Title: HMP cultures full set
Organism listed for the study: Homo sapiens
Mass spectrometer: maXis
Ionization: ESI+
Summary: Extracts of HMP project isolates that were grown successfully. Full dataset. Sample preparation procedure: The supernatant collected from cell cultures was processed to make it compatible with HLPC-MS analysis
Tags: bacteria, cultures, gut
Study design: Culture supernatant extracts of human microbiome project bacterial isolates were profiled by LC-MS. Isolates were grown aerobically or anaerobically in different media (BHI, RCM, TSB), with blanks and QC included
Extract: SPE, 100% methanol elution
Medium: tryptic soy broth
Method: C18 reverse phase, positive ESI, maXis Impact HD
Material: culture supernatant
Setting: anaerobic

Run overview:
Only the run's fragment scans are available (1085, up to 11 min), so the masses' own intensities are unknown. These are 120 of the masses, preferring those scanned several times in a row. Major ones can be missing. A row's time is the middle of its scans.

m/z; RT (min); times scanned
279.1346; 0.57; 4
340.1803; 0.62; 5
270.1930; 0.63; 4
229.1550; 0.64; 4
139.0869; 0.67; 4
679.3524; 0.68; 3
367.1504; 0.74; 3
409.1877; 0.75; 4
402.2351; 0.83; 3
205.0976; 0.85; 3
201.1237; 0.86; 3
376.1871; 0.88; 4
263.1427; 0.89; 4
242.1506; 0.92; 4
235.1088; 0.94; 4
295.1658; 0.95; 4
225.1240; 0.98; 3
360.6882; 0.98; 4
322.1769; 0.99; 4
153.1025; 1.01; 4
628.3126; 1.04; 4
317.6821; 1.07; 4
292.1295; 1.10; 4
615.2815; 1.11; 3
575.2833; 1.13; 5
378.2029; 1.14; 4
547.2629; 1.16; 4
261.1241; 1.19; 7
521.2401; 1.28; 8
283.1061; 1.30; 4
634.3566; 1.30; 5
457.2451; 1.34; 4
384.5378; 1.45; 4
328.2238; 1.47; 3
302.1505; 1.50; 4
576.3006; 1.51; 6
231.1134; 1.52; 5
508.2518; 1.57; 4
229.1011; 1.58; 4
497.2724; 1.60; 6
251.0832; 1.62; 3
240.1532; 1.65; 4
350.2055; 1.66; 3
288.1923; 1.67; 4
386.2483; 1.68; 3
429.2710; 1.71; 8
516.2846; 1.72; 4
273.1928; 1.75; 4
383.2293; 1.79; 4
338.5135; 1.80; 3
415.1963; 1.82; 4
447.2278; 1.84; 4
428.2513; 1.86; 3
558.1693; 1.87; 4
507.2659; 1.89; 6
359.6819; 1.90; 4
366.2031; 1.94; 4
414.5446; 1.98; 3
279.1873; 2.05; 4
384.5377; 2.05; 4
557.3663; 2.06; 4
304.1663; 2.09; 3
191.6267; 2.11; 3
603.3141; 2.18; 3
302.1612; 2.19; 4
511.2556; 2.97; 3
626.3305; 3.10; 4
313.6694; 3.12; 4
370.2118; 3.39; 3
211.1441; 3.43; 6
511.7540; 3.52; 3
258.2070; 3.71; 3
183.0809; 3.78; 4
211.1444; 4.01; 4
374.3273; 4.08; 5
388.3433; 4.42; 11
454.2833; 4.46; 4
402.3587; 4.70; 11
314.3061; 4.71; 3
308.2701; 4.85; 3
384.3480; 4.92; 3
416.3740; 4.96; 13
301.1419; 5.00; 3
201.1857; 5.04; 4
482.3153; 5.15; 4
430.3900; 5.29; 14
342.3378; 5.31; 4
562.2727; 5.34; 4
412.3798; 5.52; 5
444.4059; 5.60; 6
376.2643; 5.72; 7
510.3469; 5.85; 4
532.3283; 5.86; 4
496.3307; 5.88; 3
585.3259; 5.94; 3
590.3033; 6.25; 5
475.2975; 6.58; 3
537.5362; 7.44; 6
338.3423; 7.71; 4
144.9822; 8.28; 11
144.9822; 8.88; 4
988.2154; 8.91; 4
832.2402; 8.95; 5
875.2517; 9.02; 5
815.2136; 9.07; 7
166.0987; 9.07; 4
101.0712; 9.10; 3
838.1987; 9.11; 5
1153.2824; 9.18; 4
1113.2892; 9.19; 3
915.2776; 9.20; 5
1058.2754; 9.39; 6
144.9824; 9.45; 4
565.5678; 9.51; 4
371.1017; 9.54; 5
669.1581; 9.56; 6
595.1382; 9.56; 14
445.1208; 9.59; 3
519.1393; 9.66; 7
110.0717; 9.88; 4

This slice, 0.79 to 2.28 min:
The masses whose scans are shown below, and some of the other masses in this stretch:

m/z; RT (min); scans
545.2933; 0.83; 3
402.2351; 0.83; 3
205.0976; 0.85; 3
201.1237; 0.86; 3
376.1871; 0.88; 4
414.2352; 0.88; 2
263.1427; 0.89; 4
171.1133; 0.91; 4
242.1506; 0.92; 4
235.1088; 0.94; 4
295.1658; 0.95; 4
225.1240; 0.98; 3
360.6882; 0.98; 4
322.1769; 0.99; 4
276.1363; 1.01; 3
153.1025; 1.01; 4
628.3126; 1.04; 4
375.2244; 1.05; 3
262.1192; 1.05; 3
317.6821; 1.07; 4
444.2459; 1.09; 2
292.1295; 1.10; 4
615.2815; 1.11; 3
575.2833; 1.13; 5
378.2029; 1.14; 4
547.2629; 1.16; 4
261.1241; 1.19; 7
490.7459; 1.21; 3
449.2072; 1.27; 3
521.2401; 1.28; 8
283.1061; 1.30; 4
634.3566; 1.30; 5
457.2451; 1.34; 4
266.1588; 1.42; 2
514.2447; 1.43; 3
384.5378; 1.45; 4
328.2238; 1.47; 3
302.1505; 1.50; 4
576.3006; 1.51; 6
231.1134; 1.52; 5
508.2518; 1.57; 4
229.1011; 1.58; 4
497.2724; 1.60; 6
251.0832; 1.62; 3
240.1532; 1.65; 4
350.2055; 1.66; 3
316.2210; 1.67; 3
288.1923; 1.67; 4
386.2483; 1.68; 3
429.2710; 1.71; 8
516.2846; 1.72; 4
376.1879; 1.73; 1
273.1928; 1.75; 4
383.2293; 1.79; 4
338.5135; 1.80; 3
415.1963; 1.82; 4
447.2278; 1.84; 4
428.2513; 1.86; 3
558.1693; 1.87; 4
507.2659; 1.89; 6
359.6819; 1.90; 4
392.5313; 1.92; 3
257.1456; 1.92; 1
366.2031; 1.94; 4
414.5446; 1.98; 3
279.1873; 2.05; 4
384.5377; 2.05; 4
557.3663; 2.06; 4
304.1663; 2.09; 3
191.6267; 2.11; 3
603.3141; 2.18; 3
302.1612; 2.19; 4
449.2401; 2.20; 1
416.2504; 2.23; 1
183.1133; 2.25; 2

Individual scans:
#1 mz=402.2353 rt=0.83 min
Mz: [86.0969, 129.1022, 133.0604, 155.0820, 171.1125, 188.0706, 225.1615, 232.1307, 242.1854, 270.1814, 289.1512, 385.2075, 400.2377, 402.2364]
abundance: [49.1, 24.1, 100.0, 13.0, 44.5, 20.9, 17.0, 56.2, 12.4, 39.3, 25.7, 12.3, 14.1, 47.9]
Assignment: Likely formula C17H31N5O6 ([M+H]+, ion C17H32N5O6+). Likely class: Polypeptides.
Annotated peaks: 86.0969 C5H12N+; 129.1022 C6H13N2O+; 133.0604 C4H9N2O3+; 155.0820 C7H11N2O2+; 171.1125 C8H15N2O2+; 188.0706 C11H10NO2+; 225.1615 C12H21N2O2+ (loss of C5H11N3O4); 242.1854 C12H24N3O2+ (loss of C5H8N2O4); 270.1814 C13H24N3O3+ (loss of C4H8N2O3); 289.1512 C11H21N4O5+ (loss of C6H11NO); 385.2075 C17H29N4O6+ (loss of NH3); 402.2364 C17H32N5O6+ precursor
Chance of each structure for C17H31N5O6 [M+H]+: CCC(C)C(N)C(=O)NCC(=O)NC(C(=O)NC(CC(N)=O)C(=O)O)C(C)C (in silico), p=7%; CC(C)CC(N)C(=O)NCC(=O)NC(C(=O)NC(CC(N)=O)C(=O)O)C(C)C (in silico), p=5%; none of these, p=88%

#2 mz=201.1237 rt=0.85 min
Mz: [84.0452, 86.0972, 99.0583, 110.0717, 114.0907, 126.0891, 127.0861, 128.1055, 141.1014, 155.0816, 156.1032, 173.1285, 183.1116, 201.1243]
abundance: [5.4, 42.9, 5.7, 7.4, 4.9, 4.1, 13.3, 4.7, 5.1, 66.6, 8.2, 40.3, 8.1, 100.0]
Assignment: Likely formula C9H16N2O3 ([M+H]+, ion C9H17N2O3+). Likely class: Carboxylic acids and derivatives.
Annotated peaks: 84.0452 C4H6NO+ (loss of C5H11NO2); 86.0972 C5H12N+ (loss of C4H5NO3); 114.0907 C6H12NO+ (loss of C3H5NO2); 127.0861 C6H11N2O+ (loss of C3H6O2); 141.1014 C7H13N2O+ (loss of C2H4O2); 155.0816 C7H11N2O2+ (loss of C2H6O); 156.1032 C8H14NO2+ (loss of CH3NO); 173.1285 C8H17N2O2+ (loss of CO); 183.1116 C9H15N2O2+ (loss of H2O); 201.1243 C9H17N2O3+ precursor
Chance of each structure for C9H16N2O3 [M+H]+: CC(C)CC1N=C(O)C(CO)N=C1O, p=32%; Cyclo-(Ile-Ser), CCC(C)C1NC(=O)C(CO)NC1=O, p=15%; 1,3-diethyl-6-(hydroxymethyl)piperazine-2,5-dione, CCC1NC(=O)C(CO)N(CC)C1=O, p=6%; none of these, p=47%

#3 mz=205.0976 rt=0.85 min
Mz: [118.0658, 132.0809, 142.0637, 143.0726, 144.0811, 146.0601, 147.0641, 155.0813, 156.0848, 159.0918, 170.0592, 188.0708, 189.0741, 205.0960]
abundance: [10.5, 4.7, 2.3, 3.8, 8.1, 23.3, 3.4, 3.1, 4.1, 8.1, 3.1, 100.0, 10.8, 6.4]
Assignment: Level 2: Tryptophan | C11H12N2O2 | [M+H]+ | c1ccc2[nH]cc(CC(N)C(=O)O)c2c1 Could also be O=C(O)CNCc1c[nH]c2ccccc12.
Annotated peaks: 118.0658 C8H8N+ (loss of C3H5NO2); 132.0809 C9H10N+ (loss of C2H3NO2); 144.0811 C10H10N+ (loss of CH3NO2); 146.0601 C9H8NO+ (loss of C2H5NO); 159.0918 C10H11N2+ (loss of CH2O2); 170.0592 C11H8NO+ (loss of H2O + NH3); 188.0708 C11H10NO2+ (loss of NH3); 205.0960 C11H13N2O2+ precursor

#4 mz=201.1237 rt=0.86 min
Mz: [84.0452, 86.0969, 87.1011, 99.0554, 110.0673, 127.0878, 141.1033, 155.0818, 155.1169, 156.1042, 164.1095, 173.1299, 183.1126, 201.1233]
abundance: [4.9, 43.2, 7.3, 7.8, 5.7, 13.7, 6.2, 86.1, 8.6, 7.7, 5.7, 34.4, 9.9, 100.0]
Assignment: Likely formula C9H16N2O3 ([M+H]+, ion C9H17N2O3+). Likely class: Carboxylic acids and derivatives.
Annotated peaks: 84.0452 C4H6NO+ (loss of C5H11NO2); 86.0969 C5H12N+ (loss of C4H5NO3); 99.0554 C4H7N2O+ (loss of C5H10O2); 127.0878 C6H11N2O+ (loss of C3H6O2); 141.1033 C7H13N2O+ (loss of C2H4O2); 155.0818 C7H11N2O2+ (loss of C2H6O); 155.1169 C8H15N2O+ (loss of CH2O2); 173.1299 C8H17N2O2+ (loss of CO); 183.1126 C9H15N2O2+ (loss of H2O); 201.1233 C9H17N2O3+ precursor
Chance of each structure for C9H16N2O3 [M+H]+: CC(C)CC1N=C(O)C(CO)N=C1O, p=32%; Cyclo-(Ile-Ser), CCC(C)C1NC(=O)C(CO)NC1=O, p=15%; 1,3-diethyl-6-(hydroxymethyl)piperazine-2,5-dione, CCC1NC(=O)C(CO)N(CC)C1=O, p=6%; none of these, p=47%

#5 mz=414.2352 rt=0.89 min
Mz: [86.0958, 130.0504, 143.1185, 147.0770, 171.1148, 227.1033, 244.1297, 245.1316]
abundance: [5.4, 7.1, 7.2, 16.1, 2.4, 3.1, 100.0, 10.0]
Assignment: Likely formula C18H31N5O6 ([M+H]+, ion C18H32N5O6+). Likely class: Polypeptides.
Annotated peaks: 86.0958 C5H12N+; 130.0504 C5H8NO3+; 143.1185 C7H15N2O+; 147.0770 C5H11N2O3+; 244.1297 C10H18N3O4+ (loss of C8H14N2O2)
Chance of each structure for C18H31N5O6 [M+H]+: CCC(C)C(NC(=O)CN)C(=O)N1CCCC1C(=O)NC(CCC(N)=O)C(=O)O (in silico), p=11%; CC(C)CC(NC(=O)CN)C(=O)N1CCCC1C(=O)NC(CCC(N)=O)C(=O)O (in silico), p=5%; none of these, p=84%

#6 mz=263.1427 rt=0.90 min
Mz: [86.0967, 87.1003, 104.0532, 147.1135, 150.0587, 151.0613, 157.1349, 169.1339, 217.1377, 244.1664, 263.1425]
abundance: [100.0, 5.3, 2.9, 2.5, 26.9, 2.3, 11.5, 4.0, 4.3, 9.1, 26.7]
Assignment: Neutral formula C11H22N2O3S ([M+H]+); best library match H-Ile-Met-OH, SMILES CCC(C)C(N)C(=O)NC(CCSC)C(=O)O. Stereochemistry is not determined.
Annotated peaks: 86.0967 C5H12N+ (loss of C6H11NO3S); 104.0532 C4H10NS+ (loss of C7H13NO3); 150.0587 C5H12NO2S+ (loss of C6H11NO); 169.1339 C9H17N2O+ (loss of C2H6O2S); 217.1377 C10H21N2OS+ (loss of CH2O2); 263.1425 C11H23N2O3S+ precursor

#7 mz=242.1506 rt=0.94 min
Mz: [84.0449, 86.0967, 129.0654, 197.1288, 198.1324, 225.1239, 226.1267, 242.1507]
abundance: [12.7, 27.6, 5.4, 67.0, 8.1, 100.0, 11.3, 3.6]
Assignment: [M+H]+ of C11H19N3O3; a weak lead is CC(C)CC1NC(=O)C(CCC(N)=O)NC1=O or something close to it. Likely class: Carboxylic acids and derivatives.
Annotated peaks: 84.0449 C4H6NO+ (loss of C7H14N2O2); 86.0967 C5H12N+ (loss of C6H8N2O3); 129.0654 C5H9N2O2+ (loss of C6H11NO); 197.1288 C10H17N2O2+ (loss of CH3NO); 225.1239 C11H17N2O3+ (loss of NH3); 242.1507 C11H20N3O3+ precursor

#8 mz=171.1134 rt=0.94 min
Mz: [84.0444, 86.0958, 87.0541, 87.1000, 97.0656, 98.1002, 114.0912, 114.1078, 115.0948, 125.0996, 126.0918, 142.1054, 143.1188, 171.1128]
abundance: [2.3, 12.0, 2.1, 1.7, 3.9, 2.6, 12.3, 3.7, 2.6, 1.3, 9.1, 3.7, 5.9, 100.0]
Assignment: Likely formula C8H14N2O2 ([M+H]+, ion C8H15N2O2+). Likely class: Carboxylic acids and derivatives.
Annotated peaks: 84.0444 C4H6NO+ (loss of C4H9NO); 86.0958 C5H12N+ (loss of C3H3NO2); 97.0656 C6H9O+ (loss of C2H6N2O); 114.0912 C6H12NO+ (loss of C2H3NO); 126.0918 C7H12NO+ (loss of CH3NO); 143.1188 C7H15N2O+ (loss of CO); 171.1128 C8H15N2O2+ precursor
Chance of each structure for C8H14N2O2 [M+H]+: 3-(2-methylpropyl)piperazine-2,5-dione, CC(C)CC1NC(=O)CNC1=O, p=35%; CCC(C)C1NC(=O)CNC1=O, p=15%; none of these, p=50%

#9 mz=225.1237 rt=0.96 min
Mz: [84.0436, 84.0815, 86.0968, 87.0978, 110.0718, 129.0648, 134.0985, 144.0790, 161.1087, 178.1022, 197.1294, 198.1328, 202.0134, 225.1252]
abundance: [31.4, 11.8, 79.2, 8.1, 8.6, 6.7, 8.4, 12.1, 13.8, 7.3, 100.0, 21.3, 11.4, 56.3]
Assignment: Appears at about the same time as scan 7, and the two masses fit one molecule, C11H19N3O3, as [M+H]+ there and [M+H-NH3]+ here. The ion is then C11H17N2O3+.
Annotated peaks: 84.0436 C4H6NO+ (loss of C7H11NO2); 84.0815 C5H10N+ (loss of C6H7NO3); 86.0968 C5H12N+ (loss of C6H5NO3); 129.0648 C5H9N2O2+ (loss of C6H8O); 161.1087 C10H13N2+ (loss of CH2O2 + H2O); 197.1294 C10H17N2O2+ (loss of CO); 225.1252 C11H17N2O3+ precursor

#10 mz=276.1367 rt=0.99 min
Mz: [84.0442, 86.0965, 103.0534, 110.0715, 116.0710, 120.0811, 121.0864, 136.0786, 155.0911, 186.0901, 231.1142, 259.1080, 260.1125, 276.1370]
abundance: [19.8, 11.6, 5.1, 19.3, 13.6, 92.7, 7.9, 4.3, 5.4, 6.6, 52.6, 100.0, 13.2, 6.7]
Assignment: Ion formula C14H18N3O3+; adduct and structure open. Likely class: Carboxylic acids and derivatives.
Annotated peaks: 84.0442 C4H6NO+ (loss of C10H12N2O2); 86.0965 C5H12N+ (loss of C9H6N2O3); 103.0534 C8H7+ (loss of C6H11N3O3); 110.0715 C5H8N3+ (loss of C9H10O3); 116.0710 C5H10NO2+ (loss of C9H8N2O); 120.0811 C8H10N+ (loss of C6H8N2O3); 186.0901 C12H12NO+ (loss of C2H6N2O2); 231.1142 C13H15N2O2+ (loss of CH3NO); 259.1080 C14H15N2O3+ (loss of NH3); 276.1370 C14H18N3O3+ precursor

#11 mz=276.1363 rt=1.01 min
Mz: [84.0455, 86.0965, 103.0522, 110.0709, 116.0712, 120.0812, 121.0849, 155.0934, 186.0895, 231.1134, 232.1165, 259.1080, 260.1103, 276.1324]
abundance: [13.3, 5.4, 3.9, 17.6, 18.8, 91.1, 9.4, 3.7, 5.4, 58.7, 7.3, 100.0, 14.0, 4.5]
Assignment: Ion formula C14H18N3O3+; adduct and structure open. Likely class: Carboxylic acids and derivatives.
Annotated peaks: 84.0455 C4H6NO+ (loss of C10H12N2O2); 86.0965 C5H12N+ (loss of C9H6N2O3); 110.0709 C5H8N3+ (loss of C9H10O3); 116.0712 C5H10NO2+ (loss of C9H8N2O); 120.0812 C8H10N+ (loss of C6H8N2O3); 231.1134 C13H15N2O2+ (loss of CH3NO); 259.1080 C14H15N2O3+ (loss of NH3); 276.1324 C14H18N3O3+ precursor

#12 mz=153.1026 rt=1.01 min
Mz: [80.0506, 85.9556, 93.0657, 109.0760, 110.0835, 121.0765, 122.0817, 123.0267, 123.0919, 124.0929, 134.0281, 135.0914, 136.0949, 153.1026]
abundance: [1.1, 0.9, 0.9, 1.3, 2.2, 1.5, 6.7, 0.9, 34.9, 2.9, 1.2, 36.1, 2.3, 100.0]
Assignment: Likely formula C8H12N2O ([M+H]+, ion C8H13N2O+).
Annotated peaks: 121.0765 C7H9N2+ (loss of CH4O); 123.0919 C7H11N2+ (loss of CH2O); 135.0914 C8H11N2+ (loss of H2O); 153.1026 C8H13N2O+ precursor

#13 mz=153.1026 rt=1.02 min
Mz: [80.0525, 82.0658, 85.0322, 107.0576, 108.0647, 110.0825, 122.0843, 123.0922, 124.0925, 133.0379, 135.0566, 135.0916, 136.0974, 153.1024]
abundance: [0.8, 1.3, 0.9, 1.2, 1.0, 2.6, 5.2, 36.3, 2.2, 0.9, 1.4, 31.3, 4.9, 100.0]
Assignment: Likely formula C8H12N2O ([M+H]+, ion C8H13N2O+).
Annotated peaks: 122.0843 C7H10N2+•; 123.0922 C7H11N2+ (loss of CH2O); 135.0916 C8H11N2+ (loss of H2O); 153.1024 C8H13N2O+ precursor

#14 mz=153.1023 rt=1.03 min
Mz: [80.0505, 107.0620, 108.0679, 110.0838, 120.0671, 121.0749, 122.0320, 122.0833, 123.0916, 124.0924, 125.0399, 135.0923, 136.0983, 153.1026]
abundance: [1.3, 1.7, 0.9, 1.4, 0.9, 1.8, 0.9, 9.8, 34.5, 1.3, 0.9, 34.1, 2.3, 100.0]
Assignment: Likely formula C8H12N2O ([M+H]+, ion C8H13N2O+).
Annotated peaks: 122.0833 C7H10N2+•; 123.0916 C7H11N2+ (loss of CH2O); 135.0923 C8H11N2+ (loss of H2O); 153.1026 C8H13N2O+ precursor

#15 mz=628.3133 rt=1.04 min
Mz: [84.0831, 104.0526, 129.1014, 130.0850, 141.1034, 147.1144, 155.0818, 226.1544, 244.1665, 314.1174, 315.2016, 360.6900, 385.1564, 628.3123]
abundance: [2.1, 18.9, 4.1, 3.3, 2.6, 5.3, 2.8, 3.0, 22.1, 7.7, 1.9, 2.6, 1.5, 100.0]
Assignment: Likely formula C27H45N7O8S ([M+H]+, ion C27H46N7O8S+). Likely class: Polypeptides.
Annotated peaks: 104.0526 C4H10NS+; 129.1014 C6H13N2O+; 141.1034 C7H13N2O+; 155.0818 C7H11N2O2+; 226.1544 C11H20N3O2+; 244.1665 C11H22N3O3+; 385.1564 C16H25N4O5S+; 628.3123 C27H46N7O8S+ precursor
Chance of each structure for C27H45N7O8S [M+H]+: CSCCC(NC(=O)C(C)NC(=O)C1CCC(=O)N1)C(=O)NC(C)C(=O)N1CCCC1C(=O)NC(CCCCN)C(=O)O (in silico), p=20%; none of these, p=80%

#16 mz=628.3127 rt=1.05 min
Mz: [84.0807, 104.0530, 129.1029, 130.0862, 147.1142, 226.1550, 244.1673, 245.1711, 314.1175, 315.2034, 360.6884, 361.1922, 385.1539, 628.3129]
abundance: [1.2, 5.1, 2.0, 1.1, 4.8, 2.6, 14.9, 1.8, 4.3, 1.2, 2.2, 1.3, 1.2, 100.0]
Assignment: Likely formula C27H45N7O8S ([M+H]+, ion C27H46N7O8S+). Likely class: Polypeptides.
Annotated peaks: 84.0807 C5H10N+; 104.0530 C4H10NS+; 129.1029 C6H13N2O+; 130.0862 C6H12NO2+; 147.1142 C6H15N2O2+; 226.1550 C11H20N3O2+; 315.2034 C14H27N4O4+; 385.1539 C16H25N4O5S+; 628.3129 C27H46N7O8S+ precursor
Chance of each structure for C27H45N7O8S [M+H]+: CSCCC(NC(=O)C(C)NC(=O)C1CCC(=O)N1)C(=O)NC(C)C(=O)N1CCCC1C(=O)NC(CCCCN)C(=O)O (in silico), p=20%; none of these, p=80%

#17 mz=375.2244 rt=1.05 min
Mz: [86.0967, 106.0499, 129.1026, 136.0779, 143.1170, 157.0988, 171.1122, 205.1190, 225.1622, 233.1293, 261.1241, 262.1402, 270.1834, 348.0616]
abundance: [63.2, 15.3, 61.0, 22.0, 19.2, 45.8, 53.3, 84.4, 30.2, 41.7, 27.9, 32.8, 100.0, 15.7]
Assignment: Likely formula C16H30N4O6 ([M+H]+, ion C16H31N4O6+). Likely class: Polypeptides.
Annotated peaks: 86.0967 C5H12N+; 106.0499 C3H8NO3+; 129.1026 C6H13N2O+; 143.1170 C7H15N2O+; 171.1122 C8H15N2O2+; 205.1190 C8H17N2O4+ (loss of C8H14N2O2); 233.1293 C13H17N2O2+; 261.1241 C14H17N2O3+; 262.1402 C10H20N3O5+ (loss of C6H11NO)

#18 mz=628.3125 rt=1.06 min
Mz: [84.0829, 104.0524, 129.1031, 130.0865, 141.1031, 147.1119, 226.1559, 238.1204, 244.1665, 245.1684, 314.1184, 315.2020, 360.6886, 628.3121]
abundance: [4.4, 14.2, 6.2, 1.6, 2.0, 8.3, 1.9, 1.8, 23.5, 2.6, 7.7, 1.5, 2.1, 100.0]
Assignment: Likely formula C27H45N7O8S ([M+H]+, ion C27H46N7O8S+). Likely class: Polypeptides.
Annotated peaks: 104.0524 C4H10NS+; 129.1031 C6H13N2O+; 130.0865 C6H12NO2+; 141.1031 C7H13N2O+; 226.1559 C11H20N3O2+; 244.1665 C11H22N3O3+; 315.2020 C14H27N4O4+; 628.3121 C27H46N7O8S+ precursor
Chance of each structure for C27H45N7O8S [M+H]+: CSCCC(NC(=O)C(C)NC(=O)C1CCC(=O)N1)C(=O)NC(C)C(=O)N1CCCC1C(=O)NC(CCCCN)C(=O)O (in silico), p=20%; none of these, p=80%

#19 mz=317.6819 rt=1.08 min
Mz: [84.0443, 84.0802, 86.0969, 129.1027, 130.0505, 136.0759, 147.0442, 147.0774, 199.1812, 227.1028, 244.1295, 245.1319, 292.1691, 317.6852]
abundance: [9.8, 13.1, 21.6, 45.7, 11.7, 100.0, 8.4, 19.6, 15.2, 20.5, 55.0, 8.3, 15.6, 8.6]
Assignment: By mass alone: 86.0969 C5H12N+, 84.0802 C5H10N+, 84.0443 C4H6NO+.

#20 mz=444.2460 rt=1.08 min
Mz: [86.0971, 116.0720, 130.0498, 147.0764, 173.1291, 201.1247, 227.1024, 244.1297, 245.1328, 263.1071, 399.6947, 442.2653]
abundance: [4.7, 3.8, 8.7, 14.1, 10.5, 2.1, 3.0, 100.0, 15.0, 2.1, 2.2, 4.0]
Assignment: Likely formula C19H33N5O7 ([M+H]+, ion C19H34N5O7+).
Annotated peaks: 86.0971 C5H12N+; 130.0498 C5H8NO3+; 147.0764 C5H11N2O3+; 173.1291 C8H17N2O2+; 244.1297 C10H18N3O4+
Chance of each structure for C19H33N5O7 [M+H]+: CCC(C)C(NC(=O)C(N)CO)C(=O)N1CCCC1C(=O)NC(CCC(N)=O)C(=O)O (in silico), p=13%; CC(C)CC(NC(=O)C(N)CO)C(=O)N1CCCC1C(=O)NC(CCC(N)=O)C(=O)O (in silico), p=6%; none of these, p=81%

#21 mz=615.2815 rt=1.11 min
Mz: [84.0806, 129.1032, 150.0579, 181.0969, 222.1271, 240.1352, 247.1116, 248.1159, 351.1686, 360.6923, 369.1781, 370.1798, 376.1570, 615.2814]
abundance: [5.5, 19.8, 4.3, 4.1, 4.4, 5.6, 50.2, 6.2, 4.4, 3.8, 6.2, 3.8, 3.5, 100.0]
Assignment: Likely formula C26H42N6O9S ([M+H]+, ion C26H43N6O9S+). Likely class: Polypeptides.
Annotated peaks: 84.0806 C5H10N+; 129.1032 C6H13N2O+; 150.0579 C5H12NO2S+; 181.0969 C9H13N2O2+; 240.1352 C11H18N3O3+; 615.2814 C26H43N6O9S+ precursor
Chance of each structure for C26H42N6O9S [M+H]+: CSCCC(NC(=O)C1CCCN1C(=O)C(CCC(=O)O)NC(=O)C(CCCCN)NC(=O)C1CCC(=O)N1)C(=O)O (in silico), p=23%; none of these, p=77%

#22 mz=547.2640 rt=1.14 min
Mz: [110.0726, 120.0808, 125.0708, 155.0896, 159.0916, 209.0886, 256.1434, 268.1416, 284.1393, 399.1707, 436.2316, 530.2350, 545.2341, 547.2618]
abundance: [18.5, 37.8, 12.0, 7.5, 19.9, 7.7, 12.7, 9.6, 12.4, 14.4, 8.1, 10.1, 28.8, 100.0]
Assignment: Likely formula C24H34N8O7 ([M+H]+, ion C24H35N8O7+).
Annotated peaks: 120.0808 C8H10N+; 125.0708 C6H9N2O+; 159.0916 C10H11N2+; 268.1416 C11H18N5O3+; 284.1393 C16H18N3O2+; 399.1707 C21H19N8O+; 530.2350 C24H32N7O7+ (loss of NH3); 547.2618 C24H35N8O7+ precursor
Chance of each structure for C24H34N8O7 [M+H]+: N=C(N)NCCCC(NC(=O)C1CCC(=O)N1)C(=O)NC(Cc1ccccc1)C(=O)NC(CC(N)=O)C(=O)O (in silico), p=15%; none of these, p=85%

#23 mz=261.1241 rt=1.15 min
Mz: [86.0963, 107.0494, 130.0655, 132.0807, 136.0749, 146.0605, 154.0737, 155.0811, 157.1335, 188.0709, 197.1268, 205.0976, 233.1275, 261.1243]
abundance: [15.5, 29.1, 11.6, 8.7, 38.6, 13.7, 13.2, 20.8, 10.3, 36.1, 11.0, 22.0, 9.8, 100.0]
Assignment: Ion formula C14H17N2O3+; adduct and structure open. Likely class: Carboxylic acids and derivatives. May be an in-source fragment.
Annotated peaks: 86.0963 C5H12N+ (loss of C9H5NO3); 107.0494 C7H7O+ (loss of C7H10N2O2); 130.0655 C9H8N+ (loss of C5H9NO3); 132.0807 C9H10N+ (loss of C5H7NO3); 136.0749 C8H10NO+ (loss of C6H7NO2); 146.0605 C9H8NO+ (loss of C5H9NO2); 154.0737 C7H10N2O2+•; 155.0811 C7H11N2O2+ (loss of C7H6O); 188.0709 C11H10NO2+ (loss of C3H7NO); 205.0976 C11H13N2O2+ (loss of C3H4O); 233.1275 C13H17N2O2+ (loss of CO); 261.1243 C14H17N2O3+ precursor

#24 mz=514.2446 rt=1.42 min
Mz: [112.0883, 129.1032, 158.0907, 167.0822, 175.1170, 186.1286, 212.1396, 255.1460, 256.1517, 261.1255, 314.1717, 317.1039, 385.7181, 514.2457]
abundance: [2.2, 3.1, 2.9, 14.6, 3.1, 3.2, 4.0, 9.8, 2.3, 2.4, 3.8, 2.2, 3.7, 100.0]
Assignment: Likely formula C21H35N7O6S ([M+H]+, ion C21H36N7O6S+). A better scan would help confirm this.
Annotated peaks: 129.1032 C6H13N2O+; 167.0822 C8H11N2O2+; 186.1286 C13H16N+; 212.1396 C10H18N3O2+; 255.1460 C11H19N4O3+; 514.2457 C21H36N7O6S+ precursor

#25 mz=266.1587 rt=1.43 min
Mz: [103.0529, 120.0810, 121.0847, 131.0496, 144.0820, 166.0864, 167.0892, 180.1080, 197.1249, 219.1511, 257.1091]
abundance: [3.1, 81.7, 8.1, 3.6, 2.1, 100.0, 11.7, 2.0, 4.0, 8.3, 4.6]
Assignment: Best ion formula, uncertain: C14H21N2O3+. The selected precursor is its M+1 isotope peak.

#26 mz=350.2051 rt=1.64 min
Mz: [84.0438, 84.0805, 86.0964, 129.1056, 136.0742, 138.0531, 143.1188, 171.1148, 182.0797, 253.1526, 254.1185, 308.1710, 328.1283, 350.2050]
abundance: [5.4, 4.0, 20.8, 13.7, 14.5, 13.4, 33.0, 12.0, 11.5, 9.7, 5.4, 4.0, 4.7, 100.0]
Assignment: Best ion formula, uncertain: C16H29N3NaO4+. This ion alone may not settle the call.
Annotated peaks: 84.0438 C4H6NO+; 84.0805 C5H10N+; 86.0964 C5H12N+; 136.0742 C6H11NNaO+; 138.0531 C5H9NNaO2+; 143.1188 C7H15N2O+; 182.0797 C7H13NNaO3+ (loss of C9H16N2O); 253.1526 C11H22N2NaO3+ (loss of C5H7NO); 350.2050 C16H29N3NaO4+ precursor

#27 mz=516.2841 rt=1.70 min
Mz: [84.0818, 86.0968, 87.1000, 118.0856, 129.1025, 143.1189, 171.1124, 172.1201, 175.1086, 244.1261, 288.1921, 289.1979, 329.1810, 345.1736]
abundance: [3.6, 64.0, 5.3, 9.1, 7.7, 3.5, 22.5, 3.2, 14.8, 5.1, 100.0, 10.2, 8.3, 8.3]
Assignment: By mass alone: 118.0856 C5H12NO2+, 86.0968 C5H12N+.

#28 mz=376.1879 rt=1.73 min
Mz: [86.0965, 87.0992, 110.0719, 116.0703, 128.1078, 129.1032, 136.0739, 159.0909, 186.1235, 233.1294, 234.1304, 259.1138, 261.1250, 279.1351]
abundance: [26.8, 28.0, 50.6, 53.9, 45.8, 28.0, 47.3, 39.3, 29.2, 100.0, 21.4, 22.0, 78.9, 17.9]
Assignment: Best ion formula, uncertain: C19H26N3O5+. A better scan would help confirm this.
Annotated peaks: 86.0965 C5H12N+; 110.0719 C5H8N3+; 116.0703 C5H10NO2+; 128.1078 C7H14NO+; 129.1032 C6H13N2O+; 159.0909 C10H11N2+; 186.1235 C8H16N3O2+ (loss of C11H10O3); 233.1294 C13H17N2O2+ (loss of C6H9NO3); 261.1250 C14H17N2O3+ (loss of C5H9NO2); 279.1351 C14H19N2O4+ (loss of C5H7NO)
Chance of each structure for C19H25N3O5 [M+H]+: Pro-Tyr-Pro, O=C(NC(Cc1ccc(O)cc1)C(=O)N1CCCC1C(=O)O)C1CCCN1, p=13%; Tyr-Pro-Pro, NC(Cc1ccc(O)cc1)C(=O)N1CCCC1C(=O)N1CCCC1C(=O)O, p=4%; none of these, p=83%

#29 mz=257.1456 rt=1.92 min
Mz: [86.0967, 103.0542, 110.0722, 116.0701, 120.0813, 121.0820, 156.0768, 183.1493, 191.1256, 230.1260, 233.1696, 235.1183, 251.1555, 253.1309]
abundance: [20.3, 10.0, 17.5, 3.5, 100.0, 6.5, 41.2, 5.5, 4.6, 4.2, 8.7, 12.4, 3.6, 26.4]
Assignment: By mass alone: 86.0967 C5H12N+.

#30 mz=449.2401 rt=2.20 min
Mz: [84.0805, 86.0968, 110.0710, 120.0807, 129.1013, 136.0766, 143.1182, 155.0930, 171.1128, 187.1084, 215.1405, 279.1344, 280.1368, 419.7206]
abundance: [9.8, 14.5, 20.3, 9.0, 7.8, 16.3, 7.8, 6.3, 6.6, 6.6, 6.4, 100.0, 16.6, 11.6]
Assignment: Likely formula C22H32N4O6 ([M+H]+, ion C22H33N4O6+).
Annotated peaks: 84.0805 C5H10N+; 86.0968 C5H12N+; 110.0710 C5H8N3+; 120.0807 C8H10N+; 129.1013 C6H13N2O+; 136.0766 C8H10NO+; 143.1182 C7H15N2O+; 155.0930 C6H11N4O+; 171.1128 C8H15N2O2+; 187.1084 C8H15N2O3+; 215.1405 C10H19N2O3+; 279.1344 C14H19N2O4+ (loss of C8H14N2O2)

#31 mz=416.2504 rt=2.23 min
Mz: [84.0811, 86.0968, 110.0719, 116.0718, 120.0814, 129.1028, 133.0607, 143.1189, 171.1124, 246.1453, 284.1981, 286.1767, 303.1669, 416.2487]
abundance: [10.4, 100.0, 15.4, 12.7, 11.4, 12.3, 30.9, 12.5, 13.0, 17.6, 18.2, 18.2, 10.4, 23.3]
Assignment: Best ion formula, uncertain: C18H34N5O6+.
Annotated peaks: 84.0811 C5H10N+; 86.0968 C5H12N+; 110.0719 C5H8N3+; 116.0718 C5H10NO2+; 120.0814 C8H10N+; 129.1028 C6H13N2O+; 133.0607 C4H9N2O3+; 143.1189 C7H15N2O+; 171.1124 C8H15N2O2+; 246.1453 C10H20N3O4+ (loss of C8H14N2O2); 284.1981 C14H26N3O3+ (loss of C4H8N2O3); 286.1767 C13H24N3O4+ (loss of C5H10N2O2); 303.1669 C12H23N4O5+ (loss of C6H11NO); 416.2487 C18H34N5O6+ precursor

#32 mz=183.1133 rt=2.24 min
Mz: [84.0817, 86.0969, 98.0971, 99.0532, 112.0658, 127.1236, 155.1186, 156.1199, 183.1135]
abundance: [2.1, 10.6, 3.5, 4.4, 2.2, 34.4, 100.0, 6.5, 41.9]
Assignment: Likely formula C9H14N2O2 ([M+H]+, ion C9H15N2O2+).
Annotated peaks: 86.0969 C5H12N+ (loss of C4H3NO2); 127.1236 C7H15N2+ (loss of C2O2); 155.1186 C8H15N2O+ (loss of CO); 183.1135 C9H15N2O2+ precursor
Chance of each structure for C9H14N2O2 [M+H]+: Cyclo(dehydroala-Leu), C=C1NC(=O)C(CC(C)C)NC1=O, p=25%; Brevibactin B, CC=C1NC(=O)C(C(C)C)NC1=O, p=4%; none of these, p=71%

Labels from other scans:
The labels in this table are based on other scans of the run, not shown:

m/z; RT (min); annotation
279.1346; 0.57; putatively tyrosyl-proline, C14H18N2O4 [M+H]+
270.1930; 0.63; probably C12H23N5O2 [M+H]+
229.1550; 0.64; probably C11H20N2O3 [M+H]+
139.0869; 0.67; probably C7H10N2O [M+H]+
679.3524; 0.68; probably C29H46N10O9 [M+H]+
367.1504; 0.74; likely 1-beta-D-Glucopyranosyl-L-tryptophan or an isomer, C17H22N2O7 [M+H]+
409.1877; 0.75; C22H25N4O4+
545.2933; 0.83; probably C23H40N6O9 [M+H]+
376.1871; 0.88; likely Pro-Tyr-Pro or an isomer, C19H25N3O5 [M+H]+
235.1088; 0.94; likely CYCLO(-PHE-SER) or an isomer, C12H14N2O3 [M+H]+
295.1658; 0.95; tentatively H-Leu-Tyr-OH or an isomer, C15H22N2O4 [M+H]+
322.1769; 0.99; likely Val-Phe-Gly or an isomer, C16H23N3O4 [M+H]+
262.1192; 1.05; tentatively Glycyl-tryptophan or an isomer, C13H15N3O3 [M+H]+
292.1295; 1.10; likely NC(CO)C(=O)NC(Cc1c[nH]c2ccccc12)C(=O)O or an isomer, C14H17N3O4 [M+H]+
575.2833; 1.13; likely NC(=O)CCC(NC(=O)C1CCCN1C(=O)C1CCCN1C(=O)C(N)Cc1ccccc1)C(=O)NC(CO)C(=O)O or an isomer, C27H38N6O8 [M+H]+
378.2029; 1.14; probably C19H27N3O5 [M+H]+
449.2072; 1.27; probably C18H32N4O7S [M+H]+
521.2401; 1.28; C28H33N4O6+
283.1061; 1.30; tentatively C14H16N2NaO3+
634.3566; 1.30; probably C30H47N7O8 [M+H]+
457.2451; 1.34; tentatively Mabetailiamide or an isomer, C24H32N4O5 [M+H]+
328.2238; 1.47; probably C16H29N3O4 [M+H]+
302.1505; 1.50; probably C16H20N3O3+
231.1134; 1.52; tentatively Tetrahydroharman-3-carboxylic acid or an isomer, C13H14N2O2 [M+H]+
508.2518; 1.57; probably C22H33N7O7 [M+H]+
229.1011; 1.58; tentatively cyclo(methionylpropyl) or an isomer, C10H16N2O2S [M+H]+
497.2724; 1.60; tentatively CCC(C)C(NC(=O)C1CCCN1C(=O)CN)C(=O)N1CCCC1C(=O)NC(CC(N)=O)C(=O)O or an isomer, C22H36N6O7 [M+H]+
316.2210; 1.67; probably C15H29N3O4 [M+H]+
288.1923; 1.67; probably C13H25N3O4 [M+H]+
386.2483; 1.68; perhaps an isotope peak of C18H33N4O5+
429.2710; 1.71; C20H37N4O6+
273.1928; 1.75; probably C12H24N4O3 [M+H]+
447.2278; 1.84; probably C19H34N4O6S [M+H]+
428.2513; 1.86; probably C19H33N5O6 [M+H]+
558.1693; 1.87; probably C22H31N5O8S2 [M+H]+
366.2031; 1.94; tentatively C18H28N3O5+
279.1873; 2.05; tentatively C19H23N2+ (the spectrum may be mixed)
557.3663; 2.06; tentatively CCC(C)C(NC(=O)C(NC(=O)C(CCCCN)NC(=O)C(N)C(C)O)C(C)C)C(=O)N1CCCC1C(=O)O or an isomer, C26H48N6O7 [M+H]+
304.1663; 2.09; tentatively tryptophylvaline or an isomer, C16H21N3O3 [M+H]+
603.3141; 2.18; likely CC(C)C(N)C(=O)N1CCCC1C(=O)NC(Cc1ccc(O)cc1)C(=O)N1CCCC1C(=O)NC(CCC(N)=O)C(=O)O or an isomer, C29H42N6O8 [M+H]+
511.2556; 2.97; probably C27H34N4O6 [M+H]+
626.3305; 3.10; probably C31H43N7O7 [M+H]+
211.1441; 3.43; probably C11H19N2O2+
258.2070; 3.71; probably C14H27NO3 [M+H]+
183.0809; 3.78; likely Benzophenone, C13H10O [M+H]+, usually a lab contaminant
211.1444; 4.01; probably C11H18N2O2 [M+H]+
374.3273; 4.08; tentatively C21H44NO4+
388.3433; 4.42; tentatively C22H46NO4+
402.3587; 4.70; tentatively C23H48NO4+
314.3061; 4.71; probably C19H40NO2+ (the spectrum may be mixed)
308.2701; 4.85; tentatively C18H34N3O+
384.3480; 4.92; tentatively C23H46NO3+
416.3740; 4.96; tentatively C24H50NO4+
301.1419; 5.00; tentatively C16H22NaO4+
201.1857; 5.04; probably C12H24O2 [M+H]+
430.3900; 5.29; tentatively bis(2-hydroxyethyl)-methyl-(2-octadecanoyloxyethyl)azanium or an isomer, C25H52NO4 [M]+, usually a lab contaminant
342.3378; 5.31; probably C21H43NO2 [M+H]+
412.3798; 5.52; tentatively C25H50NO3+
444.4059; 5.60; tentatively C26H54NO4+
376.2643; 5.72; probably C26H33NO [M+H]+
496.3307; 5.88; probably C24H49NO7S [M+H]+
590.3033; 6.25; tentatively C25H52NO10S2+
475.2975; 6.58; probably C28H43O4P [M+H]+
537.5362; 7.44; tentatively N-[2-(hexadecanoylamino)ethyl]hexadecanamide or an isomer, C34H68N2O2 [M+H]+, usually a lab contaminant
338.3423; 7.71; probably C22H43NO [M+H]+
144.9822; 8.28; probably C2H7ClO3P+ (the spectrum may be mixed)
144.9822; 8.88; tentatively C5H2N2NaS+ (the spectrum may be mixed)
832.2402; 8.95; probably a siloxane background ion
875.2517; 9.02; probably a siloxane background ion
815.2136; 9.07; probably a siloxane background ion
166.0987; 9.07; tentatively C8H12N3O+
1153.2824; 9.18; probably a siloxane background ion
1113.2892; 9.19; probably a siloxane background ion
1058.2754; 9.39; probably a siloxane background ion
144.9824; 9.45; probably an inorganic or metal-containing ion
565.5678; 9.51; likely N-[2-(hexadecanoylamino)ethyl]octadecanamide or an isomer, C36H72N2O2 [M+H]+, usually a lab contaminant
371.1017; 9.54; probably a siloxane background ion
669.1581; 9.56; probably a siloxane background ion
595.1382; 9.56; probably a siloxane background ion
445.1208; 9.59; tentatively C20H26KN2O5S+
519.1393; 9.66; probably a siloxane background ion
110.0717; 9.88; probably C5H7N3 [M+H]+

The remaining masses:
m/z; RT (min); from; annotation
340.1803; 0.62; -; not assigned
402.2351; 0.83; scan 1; probably C17H31N5O6 [M+H]+
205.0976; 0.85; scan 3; putatively Tryptophan or an isomer, C11H12N2O2 [M+H]+
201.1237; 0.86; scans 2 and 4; probably C9H16N2O3 [M+H]+
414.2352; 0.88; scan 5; probably C18H31N5O6 [M+H]+
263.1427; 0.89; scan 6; putatively H-Ile-Met-OH or an isomer, C11H22N2O3S [M+H]+
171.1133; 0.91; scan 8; probably C8H14N2O2 [M+H]+
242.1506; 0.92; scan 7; tentatively CC(C)CC1NC(=O)C(CCC(N)=O)NC1=O or an isomer, C11H19N3O3 [M+H]+
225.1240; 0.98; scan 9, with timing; probably [M+H-NH3]+ of the molecule that gives 242.1506 (tentatively CC(C)CC1NC(=O)C(CCC(N)=O)NC1=O or an isomer)
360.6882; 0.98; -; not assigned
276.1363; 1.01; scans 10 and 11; C14H18N3O3+
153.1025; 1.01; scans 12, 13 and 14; probably C8H12N2O [M+H]+
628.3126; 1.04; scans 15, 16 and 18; probably C27H45N7O8S [M+H]+
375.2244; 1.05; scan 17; probably C16H30N4O6 [M+H]+
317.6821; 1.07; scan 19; not assigned
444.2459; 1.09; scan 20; probably C19H33N5O7 [M+H]+
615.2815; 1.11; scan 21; probably C26H42N6O9S [M+H]+
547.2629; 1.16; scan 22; probably C24H34N8O7 [M+H]+
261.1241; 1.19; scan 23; C14H17N2O3+
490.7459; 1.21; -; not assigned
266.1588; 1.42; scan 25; perhaps an isotope peak of C14H21N2O3+
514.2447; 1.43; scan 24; probably C21H35N7O6S [M+H]+
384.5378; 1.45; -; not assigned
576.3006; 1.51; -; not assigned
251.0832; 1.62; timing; probably [M+Na]+ of the molecule that gives 229.1011 (tentatively cyclo(methionylpropyl) or an isomer)
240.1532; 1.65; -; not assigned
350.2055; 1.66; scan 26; tentatively C16H29N3NaO4+
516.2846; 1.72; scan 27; not assigned
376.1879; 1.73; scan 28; tentatively C19H26N3O5+
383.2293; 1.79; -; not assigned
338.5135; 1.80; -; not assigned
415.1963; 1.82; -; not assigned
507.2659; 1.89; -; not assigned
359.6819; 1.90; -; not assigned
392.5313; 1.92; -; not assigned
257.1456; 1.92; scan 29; not assigned
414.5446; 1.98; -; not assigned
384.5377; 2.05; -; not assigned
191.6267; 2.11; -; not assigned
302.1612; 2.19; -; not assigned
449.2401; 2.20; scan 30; probably C22H32N4O6 [M+H]+
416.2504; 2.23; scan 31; tentatively C18H34N5O6+
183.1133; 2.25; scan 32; probably C9H14N2O2 [M+H]+
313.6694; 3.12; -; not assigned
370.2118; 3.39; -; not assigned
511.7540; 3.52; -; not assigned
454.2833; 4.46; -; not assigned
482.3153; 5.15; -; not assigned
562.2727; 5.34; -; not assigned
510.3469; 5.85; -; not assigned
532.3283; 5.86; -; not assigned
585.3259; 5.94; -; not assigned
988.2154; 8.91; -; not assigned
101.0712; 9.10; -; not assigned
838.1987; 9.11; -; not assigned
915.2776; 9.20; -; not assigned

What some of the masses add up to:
- At 0.92 min, 2 masses probably come from one molecule, tentatively CC(C)CC1NC(=O)C(CCC(N)=O)NC1=O or an isomer (C11H19N3O3): 242.1506 [M+H]+ and 225.1240 [M+H-NH3]+.
- At 1.58 min, 2 masses probably come from one molecule, tentatively cyclo(methionylpropyl) or an isomer (C10H16N2O2S): 229.1011 [M+H]+ and 251.0832 [M+Na]+.